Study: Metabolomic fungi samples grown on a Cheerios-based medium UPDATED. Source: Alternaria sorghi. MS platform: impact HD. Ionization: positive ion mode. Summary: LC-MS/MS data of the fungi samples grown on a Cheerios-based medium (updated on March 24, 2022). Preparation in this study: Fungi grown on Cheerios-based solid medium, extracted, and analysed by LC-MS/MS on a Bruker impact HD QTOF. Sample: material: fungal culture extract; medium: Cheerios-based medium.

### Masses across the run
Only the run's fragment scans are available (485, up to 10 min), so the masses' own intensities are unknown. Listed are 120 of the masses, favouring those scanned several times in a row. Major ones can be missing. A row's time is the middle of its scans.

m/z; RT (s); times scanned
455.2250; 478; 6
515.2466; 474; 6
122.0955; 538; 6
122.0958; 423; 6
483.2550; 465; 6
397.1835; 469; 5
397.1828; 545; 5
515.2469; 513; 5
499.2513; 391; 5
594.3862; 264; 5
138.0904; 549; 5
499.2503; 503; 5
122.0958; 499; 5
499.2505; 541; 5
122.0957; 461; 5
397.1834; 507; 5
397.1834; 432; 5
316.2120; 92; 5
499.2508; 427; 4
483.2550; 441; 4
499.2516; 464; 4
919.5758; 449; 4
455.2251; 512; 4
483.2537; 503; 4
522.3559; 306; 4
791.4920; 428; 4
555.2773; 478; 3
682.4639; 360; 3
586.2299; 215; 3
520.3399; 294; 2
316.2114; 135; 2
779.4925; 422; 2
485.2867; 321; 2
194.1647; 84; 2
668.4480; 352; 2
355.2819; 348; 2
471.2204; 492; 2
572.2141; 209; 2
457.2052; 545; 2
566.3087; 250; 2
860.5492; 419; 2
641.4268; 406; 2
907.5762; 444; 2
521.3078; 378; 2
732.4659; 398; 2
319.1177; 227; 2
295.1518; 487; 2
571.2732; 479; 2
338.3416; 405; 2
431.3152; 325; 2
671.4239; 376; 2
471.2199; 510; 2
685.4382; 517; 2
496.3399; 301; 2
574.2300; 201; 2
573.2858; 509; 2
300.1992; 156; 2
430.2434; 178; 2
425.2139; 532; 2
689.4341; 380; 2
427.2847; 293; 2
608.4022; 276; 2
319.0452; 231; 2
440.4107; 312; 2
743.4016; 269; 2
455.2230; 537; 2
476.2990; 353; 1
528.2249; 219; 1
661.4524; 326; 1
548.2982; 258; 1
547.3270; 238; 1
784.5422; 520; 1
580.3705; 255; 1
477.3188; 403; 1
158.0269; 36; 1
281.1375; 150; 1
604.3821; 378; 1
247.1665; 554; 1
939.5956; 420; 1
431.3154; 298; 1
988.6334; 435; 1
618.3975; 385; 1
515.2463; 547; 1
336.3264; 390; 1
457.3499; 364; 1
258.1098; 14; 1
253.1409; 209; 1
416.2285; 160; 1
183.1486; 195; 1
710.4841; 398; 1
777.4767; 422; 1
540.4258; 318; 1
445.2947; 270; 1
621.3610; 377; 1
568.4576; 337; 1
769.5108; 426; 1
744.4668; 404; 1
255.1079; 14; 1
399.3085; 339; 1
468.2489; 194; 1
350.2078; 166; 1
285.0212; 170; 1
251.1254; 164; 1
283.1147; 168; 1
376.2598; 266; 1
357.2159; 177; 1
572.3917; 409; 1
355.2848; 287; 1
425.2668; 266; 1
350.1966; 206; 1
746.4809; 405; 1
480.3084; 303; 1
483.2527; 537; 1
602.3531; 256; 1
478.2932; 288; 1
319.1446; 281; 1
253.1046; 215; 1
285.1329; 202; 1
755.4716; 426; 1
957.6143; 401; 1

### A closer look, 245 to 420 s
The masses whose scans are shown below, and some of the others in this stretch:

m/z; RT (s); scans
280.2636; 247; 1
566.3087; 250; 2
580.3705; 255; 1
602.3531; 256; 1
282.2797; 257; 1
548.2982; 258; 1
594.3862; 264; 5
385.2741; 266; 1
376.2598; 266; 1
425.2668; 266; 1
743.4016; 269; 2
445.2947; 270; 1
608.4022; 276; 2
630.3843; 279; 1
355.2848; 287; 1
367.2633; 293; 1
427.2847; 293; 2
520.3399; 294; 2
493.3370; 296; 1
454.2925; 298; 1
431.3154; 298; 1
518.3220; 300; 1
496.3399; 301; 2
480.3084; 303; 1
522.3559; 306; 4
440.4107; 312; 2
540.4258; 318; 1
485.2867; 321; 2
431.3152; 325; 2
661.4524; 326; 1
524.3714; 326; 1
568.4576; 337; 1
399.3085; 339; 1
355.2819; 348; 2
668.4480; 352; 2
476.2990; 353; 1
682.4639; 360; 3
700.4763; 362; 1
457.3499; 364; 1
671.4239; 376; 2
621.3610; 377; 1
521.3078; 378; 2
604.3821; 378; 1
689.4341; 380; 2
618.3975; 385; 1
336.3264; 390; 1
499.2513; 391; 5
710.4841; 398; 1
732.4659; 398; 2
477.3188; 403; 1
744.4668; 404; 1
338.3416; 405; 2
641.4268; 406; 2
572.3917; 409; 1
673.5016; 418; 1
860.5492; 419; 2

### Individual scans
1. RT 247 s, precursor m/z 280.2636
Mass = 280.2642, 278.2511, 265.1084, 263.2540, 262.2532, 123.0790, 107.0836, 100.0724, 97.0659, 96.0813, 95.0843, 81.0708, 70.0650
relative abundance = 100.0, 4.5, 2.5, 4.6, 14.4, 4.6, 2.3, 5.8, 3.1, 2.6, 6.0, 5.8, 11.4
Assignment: Ion formula C18H34NO+; adduct and structure open. Confidence 0.98.

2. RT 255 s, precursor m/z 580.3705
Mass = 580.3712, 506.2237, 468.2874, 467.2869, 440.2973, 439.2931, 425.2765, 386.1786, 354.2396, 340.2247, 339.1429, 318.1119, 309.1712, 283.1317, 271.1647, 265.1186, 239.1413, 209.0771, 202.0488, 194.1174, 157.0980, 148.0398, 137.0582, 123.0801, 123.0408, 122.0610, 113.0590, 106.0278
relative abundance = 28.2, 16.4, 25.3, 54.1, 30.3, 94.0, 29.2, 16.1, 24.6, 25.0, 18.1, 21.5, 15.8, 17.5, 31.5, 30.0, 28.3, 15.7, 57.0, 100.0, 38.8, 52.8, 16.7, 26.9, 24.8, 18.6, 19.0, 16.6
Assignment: [M+H]+ of C29H49N5O7; probably destruxin B2, CC(C)CC1OC(=O)CCNC(=O)C(C)N(C)C(=O)C(C(C)C)N(C)C(=O)C(C(C)C)NC(=O)C2CCCN2C1=O or a near isomer. Confidence 0.84. Class: Peptidomimetics.
Possible structures for C29H49N5O7 [M+H]+ (probability):
  destruxin B2, CC(C)CC1OC(=O)CCNC(=O)C(C)N(C)C(=O)C(C(C)C)N(C)C(=O)C(C(C)C)NC(=O)C2CCCN2C1=O (0.31)
  other (0.69)

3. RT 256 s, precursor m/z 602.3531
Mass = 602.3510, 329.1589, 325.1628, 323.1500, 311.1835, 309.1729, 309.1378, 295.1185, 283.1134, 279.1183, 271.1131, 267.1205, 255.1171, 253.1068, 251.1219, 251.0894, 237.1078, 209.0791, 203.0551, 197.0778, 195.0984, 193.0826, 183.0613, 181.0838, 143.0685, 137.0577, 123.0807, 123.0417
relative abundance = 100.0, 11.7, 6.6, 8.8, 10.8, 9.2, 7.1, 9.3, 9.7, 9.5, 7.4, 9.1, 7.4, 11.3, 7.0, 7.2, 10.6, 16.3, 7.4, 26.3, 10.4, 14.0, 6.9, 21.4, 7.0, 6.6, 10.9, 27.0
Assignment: Elutes with scan 2, and the two masses fit one molecule, C29H49N5O7, as [M+H]+ there and [M+Na]+ here. [M+Na]+ of C29H49N5O7; probably destruxin B2, CC(C)CC1OC(=O)CCNC(=O)C(C)N(C)C(=O)C(C(C)C)N(C)C(=O)C(C(C)C)NC(=O)C2CCCN2C1=O or a near isomer. This ion alone may not settle the call. Confidence 0.77.

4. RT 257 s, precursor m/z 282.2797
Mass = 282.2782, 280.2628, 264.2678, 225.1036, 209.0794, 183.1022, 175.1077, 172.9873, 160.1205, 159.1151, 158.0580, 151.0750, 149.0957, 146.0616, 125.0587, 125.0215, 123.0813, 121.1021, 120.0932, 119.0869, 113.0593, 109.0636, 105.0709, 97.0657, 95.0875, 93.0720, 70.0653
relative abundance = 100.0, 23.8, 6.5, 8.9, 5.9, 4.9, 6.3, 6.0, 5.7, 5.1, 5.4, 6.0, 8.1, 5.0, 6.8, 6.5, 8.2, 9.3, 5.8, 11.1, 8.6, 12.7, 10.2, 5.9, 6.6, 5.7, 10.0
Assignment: Losses from the precursor: H2O to 264.2678. Ion C18H36NO+, likely [M+H]+ of C18H35NO; structure open.

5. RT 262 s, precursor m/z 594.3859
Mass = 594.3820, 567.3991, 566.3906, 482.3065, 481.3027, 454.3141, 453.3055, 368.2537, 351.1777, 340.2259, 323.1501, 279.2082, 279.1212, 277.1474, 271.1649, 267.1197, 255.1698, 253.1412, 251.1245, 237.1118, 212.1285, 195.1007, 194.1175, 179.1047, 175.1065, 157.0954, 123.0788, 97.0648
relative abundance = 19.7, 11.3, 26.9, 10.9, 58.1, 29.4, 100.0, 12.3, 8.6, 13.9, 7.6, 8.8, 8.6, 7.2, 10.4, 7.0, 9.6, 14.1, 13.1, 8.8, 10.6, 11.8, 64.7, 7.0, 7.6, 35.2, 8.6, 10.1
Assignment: Losses from the precursor: CO to 566.3906. [M+H]+ of C30H51N5O7; a weak lead is Destruxin B, CCC(C)C1N=C(O)C2CCCN2C(=O)C(CC(C)C)OC(=O)CCN=C(O)C(C)N(C)C(=O)C(C(C)C)N(C)C1=O or something close to it. Confidence 0.60.
Possible structures for C30H51N5O7 [M+H]+ (probability):
  Destruxin B, CCC(C)C1N=C(O)C2CCCN2C(=O)C(CC(C)C)OC(=O)CCN=C(O)C(C)N(C)C(=O)C(C(C)C)N(C)C1=O (0.26)
  Bursaphelocide-B, CCC(C)C1N=C(O)C2CCCN2C(=O)C(C(C)CC)OC(=O)CCN=C(O)C(C)N(C)C(=O)C(C(C)C)N(C)C1=O (0.10)
  CC(C)CC1OC(=O)CCNC(=O)C(C)N(C)C(=O)C(C(C)C)N(C)C(=O)C(C)(C(C)C)NC(=O)C2CCCN2C1=O (0.03)
  other (0.61)

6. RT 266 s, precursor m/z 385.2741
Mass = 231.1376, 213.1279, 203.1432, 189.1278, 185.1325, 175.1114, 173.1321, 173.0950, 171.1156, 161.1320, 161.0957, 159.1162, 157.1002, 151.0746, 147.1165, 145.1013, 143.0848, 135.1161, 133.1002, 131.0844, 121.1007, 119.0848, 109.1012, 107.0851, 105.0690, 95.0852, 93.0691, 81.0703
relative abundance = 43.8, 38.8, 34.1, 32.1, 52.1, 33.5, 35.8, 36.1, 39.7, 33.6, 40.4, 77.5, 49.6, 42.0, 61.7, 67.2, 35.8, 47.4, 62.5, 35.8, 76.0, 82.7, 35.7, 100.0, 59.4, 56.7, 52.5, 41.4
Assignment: Ion formula C25H37O3+; adduct and structure open. Confidence 1.00.

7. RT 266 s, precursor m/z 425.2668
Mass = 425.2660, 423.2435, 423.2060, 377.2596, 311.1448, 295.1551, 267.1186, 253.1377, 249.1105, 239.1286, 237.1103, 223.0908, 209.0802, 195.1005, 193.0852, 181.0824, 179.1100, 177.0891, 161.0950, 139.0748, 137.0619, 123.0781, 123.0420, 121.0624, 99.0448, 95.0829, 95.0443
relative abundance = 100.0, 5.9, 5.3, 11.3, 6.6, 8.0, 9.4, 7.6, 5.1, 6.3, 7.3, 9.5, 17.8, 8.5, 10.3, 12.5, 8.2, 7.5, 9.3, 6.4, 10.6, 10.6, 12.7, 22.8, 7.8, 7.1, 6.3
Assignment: Best ion formula, uncertain: C27H37O4+. A better scan would help confirm this.

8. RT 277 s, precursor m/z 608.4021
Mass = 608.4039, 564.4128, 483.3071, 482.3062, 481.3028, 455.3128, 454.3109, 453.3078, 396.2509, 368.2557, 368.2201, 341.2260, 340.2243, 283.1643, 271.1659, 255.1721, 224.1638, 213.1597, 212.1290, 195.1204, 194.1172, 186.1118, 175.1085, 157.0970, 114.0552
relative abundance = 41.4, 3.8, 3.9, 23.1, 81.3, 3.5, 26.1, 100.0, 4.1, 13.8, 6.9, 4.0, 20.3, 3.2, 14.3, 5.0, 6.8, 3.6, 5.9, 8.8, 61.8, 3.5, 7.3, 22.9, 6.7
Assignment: Ion C31H54N5O7+, likely [M+H]+ of C31H53N5O7; structure open. Confidence 0.98. Class: Peptidomimetics.
Possible structures for C31H53N5O7 [M+H]+ (probability):
  CCC(C)C1NC(=O)C2CCCN2C(=O)C(C(C)CC)OC(=O)CCNC(=O)C(C)N(C)C(=O)C(C(C)CC)N(C)C1=O (0.07)
  CCC(C)C1N=C(O)C2CCCN2C(=O)C(CC(C)C)OC(=O)CCN=C(O)C(C)N(C)C(=O)C(C(C)CC)N(C)C1=O (0.06)
  other (0.87)

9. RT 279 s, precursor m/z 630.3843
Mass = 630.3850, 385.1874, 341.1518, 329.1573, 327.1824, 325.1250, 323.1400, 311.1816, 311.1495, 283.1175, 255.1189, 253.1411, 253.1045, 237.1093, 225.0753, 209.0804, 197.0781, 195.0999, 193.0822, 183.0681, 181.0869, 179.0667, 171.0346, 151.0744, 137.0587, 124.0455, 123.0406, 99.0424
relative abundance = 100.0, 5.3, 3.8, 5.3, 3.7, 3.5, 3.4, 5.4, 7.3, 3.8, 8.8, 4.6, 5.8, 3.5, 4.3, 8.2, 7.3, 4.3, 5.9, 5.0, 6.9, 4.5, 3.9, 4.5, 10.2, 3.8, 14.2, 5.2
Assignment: Comes out with scan 8, and the two masses fit one molecule, C31H53N5O7, as [M+H]+ there and [M+Na]+ here. That would make the ion C31H53N5NaO7+.

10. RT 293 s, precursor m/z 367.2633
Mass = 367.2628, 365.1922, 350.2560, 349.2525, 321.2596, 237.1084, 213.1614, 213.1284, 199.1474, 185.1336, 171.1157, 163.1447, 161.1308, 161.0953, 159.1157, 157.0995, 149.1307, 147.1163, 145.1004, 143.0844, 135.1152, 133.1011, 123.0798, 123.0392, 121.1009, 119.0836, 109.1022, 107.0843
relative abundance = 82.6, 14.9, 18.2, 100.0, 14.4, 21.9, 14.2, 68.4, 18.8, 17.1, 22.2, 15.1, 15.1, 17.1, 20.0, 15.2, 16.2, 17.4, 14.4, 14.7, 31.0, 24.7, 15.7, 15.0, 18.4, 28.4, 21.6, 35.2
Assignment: Ion formula C25H35O2+; adduct and structure open. Confidence 1.00.

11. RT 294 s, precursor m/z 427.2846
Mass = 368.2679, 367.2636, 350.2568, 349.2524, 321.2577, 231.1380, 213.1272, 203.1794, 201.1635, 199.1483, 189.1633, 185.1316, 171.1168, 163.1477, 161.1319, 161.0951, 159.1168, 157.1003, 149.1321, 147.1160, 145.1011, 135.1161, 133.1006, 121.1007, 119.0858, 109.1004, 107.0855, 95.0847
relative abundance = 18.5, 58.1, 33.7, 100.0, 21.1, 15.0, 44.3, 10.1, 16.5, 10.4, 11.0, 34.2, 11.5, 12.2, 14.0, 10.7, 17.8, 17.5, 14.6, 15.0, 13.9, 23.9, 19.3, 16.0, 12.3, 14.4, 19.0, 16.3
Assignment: Ion formula C27H39O4+; adduct and structure open. Confidence 0.99.

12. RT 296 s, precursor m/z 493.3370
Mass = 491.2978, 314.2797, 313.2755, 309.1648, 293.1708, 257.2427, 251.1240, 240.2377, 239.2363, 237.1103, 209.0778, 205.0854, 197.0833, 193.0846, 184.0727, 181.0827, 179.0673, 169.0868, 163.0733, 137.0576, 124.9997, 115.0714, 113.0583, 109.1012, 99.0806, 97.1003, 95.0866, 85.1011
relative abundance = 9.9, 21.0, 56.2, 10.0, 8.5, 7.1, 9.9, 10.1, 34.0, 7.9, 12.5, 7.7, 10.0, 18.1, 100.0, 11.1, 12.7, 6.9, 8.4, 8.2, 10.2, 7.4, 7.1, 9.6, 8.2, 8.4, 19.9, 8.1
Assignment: Fragments with one fitting formula: 109.1012 C8H13+, 97.1003 C7H13+, 85.1011 C6H13+. No formula scored well. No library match.

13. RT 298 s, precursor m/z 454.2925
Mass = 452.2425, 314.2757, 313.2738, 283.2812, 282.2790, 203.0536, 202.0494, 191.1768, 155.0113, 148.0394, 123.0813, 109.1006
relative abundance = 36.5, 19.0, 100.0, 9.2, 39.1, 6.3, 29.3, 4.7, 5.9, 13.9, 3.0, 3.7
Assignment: Lipid: LPE 16:0 (C21H44NO7P, [M+H]+).

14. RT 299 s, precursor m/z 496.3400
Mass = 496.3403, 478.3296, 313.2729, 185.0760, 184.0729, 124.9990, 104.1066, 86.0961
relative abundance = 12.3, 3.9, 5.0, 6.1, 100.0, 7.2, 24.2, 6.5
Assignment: Lipid: LPC 16:0 (C24H50NO7P, [M+H]+). The spectrum gives chain length, not branching or attachment site.

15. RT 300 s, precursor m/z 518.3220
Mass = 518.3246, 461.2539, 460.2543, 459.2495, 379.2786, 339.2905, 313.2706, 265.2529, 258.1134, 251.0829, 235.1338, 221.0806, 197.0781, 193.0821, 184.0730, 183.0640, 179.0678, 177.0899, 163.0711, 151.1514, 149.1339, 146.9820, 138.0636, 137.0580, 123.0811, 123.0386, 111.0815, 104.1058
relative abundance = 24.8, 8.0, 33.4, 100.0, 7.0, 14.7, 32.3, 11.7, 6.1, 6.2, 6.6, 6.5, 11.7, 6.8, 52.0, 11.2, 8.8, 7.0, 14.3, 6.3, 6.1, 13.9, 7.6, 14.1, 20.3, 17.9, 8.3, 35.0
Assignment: Comes out with scan 14, and together they fit one molecule, C24H50NO7P, as [M+H]+ there and [M+Na]+ here. Losses from the precursor: C3H9N to 459.2495. Probably LPC 16:0, C24H50NO7P, as [M+Na]+. Confidence 0.83.

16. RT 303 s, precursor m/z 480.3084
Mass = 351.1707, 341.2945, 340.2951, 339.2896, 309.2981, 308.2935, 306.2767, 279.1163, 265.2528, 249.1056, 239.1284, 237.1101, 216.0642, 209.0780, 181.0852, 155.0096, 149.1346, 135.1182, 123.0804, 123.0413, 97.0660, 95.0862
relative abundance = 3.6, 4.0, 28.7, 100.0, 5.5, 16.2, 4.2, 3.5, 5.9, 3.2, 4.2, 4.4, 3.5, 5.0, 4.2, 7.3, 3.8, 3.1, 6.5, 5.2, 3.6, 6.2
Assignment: [M+H]+ of LPE 18:1, C23H46NO7P (rule-based lipid annotation). The chain is known only by its carbons and double bonds.

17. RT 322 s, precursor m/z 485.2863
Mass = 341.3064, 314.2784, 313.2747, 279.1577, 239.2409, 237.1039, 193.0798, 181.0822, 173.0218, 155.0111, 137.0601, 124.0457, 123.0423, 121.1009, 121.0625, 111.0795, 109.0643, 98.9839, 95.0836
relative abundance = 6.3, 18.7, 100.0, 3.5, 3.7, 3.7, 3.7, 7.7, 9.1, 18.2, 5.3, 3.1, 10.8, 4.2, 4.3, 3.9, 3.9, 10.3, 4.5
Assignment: Level 3: C22H45O9P | [M+H]+ | LPG 16:0 or isomer. Branching and the place of the chain on the backbone are not determined.

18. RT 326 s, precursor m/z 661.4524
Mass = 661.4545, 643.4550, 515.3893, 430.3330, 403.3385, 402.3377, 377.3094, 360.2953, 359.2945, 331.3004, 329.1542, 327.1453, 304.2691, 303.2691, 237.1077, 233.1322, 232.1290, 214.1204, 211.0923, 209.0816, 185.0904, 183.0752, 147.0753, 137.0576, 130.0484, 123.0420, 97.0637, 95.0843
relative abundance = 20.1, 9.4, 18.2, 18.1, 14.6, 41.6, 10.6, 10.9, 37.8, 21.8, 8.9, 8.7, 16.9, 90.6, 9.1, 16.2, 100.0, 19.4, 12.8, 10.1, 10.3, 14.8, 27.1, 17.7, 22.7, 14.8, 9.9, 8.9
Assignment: Fragments with one fitting formula: 147.0753 C5H11N2O3+. Tentative formulas, best first: C36H61N4O7+, score 0.13. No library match.

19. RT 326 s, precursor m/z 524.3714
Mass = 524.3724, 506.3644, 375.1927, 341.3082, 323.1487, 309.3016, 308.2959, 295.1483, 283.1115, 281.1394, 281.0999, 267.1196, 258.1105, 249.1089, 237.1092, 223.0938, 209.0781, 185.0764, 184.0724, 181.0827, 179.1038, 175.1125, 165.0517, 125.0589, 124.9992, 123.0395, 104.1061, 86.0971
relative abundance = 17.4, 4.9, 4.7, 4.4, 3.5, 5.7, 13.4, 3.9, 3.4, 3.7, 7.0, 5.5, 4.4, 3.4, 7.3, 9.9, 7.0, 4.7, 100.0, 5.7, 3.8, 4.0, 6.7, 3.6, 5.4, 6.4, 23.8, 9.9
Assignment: Fragments are those of a lysophosphatidylcholine. Mass fits LPC 18:0, C26H54NO7P, as [M+H]+.

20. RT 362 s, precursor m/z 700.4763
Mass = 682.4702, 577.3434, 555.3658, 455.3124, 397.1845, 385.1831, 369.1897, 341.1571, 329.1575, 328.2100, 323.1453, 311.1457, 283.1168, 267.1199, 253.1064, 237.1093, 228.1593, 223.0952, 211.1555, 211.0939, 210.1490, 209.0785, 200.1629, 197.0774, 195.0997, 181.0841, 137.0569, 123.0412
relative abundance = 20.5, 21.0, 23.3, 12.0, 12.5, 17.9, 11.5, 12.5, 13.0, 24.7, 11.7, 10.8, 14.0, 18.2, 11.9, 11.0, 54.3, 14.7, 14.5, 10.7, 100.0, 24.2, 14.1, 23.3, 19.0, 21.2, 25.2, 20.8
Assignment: Ion formula C36H66N3O10+; adduct and structure open. Confidence 0.95. Class: Peptidomimetics.

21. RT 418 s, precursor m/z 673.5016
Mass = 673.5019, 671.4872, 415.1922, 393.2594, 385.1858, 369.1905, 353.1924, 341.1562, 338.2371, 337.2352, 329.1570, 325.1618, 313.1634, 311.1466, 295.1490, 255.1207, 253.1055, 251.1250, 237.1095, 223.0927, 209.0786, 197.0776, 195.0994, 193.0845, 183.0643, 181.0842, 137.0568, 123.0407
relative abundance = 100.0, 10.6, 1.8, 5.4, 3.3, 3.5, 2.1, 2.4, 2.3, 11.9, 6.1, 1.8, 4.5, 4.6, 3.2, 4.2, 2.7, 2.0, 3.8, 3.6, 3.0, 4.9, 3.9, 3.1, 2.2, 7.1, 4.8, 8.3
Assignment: Best ion formula, uncertain: C39H70NaO7+.

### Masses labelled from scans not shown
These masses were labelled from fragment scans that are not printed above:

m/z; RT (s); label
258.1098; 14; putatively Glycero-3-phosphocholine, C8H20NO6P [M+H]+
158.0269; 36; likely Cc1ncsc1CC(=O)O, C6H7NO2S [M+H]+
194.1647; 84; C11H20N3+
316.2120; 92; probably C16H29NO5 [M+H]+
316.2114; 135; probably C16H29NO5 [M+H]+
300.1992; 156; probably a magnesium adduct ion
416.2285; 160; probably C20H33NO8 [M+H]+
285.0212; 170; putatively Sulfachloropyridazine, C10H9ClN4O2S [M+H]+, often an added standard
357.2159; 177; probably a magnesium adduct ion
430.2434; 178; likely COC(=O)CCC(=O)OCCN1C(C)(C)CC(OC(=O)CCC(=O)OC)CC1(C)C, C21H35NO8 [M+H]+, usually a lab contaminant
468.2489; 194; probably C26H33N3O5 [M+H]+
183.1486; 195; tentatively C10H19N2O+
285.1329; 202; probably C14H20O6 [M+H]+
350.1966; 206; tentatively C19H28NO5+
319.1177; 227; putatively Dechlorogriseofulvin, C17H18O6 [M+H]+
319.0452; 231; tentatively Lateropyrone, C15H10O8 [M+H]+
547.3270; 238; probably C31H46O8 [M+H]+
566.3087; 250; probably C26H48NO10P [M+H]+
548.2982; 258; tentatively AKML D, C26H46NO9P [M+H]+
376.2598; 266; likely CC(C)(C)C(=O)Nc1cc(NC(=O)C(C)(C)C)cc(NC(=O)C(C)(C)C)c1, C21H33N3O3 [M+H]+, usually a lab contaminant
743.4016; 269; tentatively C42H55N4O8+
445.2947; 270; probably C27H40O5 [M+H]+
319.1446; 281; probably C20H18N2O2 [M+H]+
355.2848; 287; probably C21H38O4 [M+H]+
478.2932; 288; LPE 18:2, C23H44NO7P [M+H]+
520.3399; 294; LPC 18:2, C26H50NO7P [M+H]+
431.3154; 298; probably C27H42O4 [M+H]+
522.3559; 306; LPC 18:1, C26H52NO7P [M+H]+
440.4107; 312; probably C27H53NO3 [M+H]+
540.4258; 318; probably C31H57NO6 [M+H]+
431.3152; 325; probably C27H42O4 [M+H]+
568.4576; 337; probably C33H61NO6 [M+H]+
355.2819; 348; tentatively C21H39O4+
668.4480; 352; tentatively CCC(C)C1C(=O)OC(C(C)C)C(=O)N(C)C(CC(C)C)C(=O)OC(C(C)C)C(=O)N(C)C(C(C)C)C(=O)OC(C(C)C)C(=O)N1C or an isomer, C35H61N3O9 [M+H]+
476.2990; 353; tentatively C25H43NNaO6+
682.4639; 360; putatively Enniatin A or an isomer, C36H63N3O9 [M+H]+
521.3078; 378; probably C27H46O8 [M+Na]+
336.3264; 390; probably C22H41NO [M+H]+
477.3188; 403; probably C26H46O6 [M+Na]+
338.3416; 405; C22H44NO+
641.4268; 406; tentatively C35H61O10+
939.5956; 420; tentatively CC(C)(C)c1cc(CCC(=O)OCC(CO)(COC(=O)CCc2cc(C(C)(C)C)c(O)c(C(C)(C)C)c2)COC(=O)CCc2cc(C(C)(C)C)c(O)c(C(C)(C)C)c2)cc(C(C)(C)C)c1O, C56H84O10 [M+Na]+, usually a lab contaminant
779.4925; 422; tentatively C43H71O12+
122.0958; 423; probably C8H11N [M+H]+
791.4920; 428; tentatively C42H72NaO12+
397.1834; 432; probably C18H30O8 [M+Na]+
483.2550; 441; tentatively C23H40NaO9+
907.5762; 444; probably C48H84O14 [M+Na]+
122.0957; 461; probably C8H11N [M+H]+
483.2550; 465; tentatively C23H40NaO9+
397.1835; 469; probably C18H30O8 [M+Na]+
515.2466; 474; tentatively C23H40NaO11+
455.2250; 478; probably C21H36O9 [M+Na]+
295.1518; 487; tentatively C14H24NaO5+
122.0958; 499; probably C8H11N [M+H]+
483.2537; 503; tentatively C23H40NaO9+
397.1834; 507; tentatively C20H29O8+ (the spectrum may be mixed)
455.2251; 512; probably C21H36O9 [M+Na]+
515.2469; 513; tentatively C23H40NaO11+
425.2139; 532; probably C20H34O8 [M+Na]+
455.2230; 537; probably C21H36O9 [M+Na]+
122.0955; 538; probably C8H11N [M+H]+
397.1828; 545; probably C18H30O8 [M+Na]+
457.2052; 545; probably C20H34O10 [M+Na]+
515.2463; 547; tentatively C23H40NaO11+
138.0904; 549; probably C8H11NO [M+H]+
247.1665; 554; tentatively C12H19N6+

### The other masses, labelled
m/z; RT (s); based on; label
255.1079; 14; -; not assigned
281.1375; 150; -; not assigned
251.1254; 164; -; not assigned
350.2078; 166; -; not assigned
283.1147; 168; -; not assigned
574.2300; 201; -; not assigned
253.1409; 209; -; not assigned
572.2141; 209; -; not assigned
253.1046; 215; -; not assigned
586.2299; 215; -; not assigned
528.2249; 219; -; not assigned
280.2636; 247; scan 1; C18H34NO+
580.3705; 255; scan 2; likely destruxin B2 or an isomer, C29H49N5O7 [M+H]+
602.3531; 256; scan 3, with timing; probably [M+Na]+ of the molecule that gives 580.3705 (likely destruxin B2 or an isomer)
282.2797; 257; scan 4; probably C18H35NO [M+H]+
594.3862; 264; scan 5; tentatively Destruxin B or an isomer, C30H51N5O7 [M+H]+
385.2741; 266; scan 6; C25H37O3+
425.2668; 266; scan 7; tentatively C27H37O4+
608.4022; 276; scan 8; probably C31H53N5O7 [M+H]+
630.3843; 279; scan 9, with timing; probably [M+Na]+ of the molecule that gives 608.4022 (C31H53N5O7)
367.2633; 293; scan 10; C25H35O2+
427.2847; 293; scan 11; C27H39O4+
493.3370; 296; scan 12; not assigned
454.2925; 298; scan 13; LPE 16:0, C21H44NO7P [M+H]+
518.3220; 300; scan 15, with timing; probably [M+Na]+ of the molecule that gives 496.3399 (LPC 16:0)
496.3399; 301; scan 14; LPC 16:0, C24H50NO7P [M+H]+
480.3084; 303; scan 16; LPE 18:1, C23H46NO7P [M+H]+
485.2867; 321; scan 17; tentatively LPG 16:0 or an isomer, C22H45O9P [M+H]+
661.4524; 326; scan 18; not assigned
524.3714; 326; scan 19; LPC 18:0, C26H54NO7P [M+H]+
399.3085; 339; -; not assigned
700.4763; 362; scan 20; C36H66N3O10+
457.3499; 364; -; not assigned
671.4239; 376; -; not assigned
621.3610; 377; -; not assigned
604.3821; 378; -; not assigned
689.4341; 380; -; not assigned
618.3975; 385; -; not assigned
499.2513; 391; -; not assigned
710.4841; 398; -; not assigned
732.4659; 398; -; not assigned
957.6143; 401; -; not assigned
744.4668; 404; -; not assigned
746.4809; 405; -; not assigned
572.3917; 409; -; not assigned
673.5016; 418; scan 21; tentatively C39H70NaO7+
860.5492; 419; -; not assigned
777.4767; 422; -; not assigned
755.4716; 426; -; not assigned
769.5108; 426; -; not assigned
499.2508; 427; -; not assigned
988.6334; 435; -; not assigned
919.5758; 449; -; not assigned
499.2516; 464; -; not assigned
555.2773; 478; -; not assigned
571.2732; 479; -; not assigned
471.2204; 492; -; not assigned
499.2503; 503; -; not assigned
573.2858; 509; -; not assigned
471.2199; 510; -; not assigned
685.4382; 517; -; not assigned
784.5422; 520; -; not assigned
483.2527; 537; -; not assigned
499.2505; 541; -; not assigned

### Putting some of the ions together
- At 255 s, 2 masses probably come from one molecule, likely destruxin B2 or an isomer (C29H49N5O7): 580.3705 [M+H]+ and 602.3531 [M+Na]+.
- At 276 s, 2 masses probably come from one molecule, C31H53N5O7: 608.4022 [M+H]+ and 630.3843 [M+Na]+.
- At 301 s, 2 masses probably come from one molecule, LPC 16:0 (C24H50NO7P): 496.3399 [M+H]+ and 518.3220 [M+Na]+.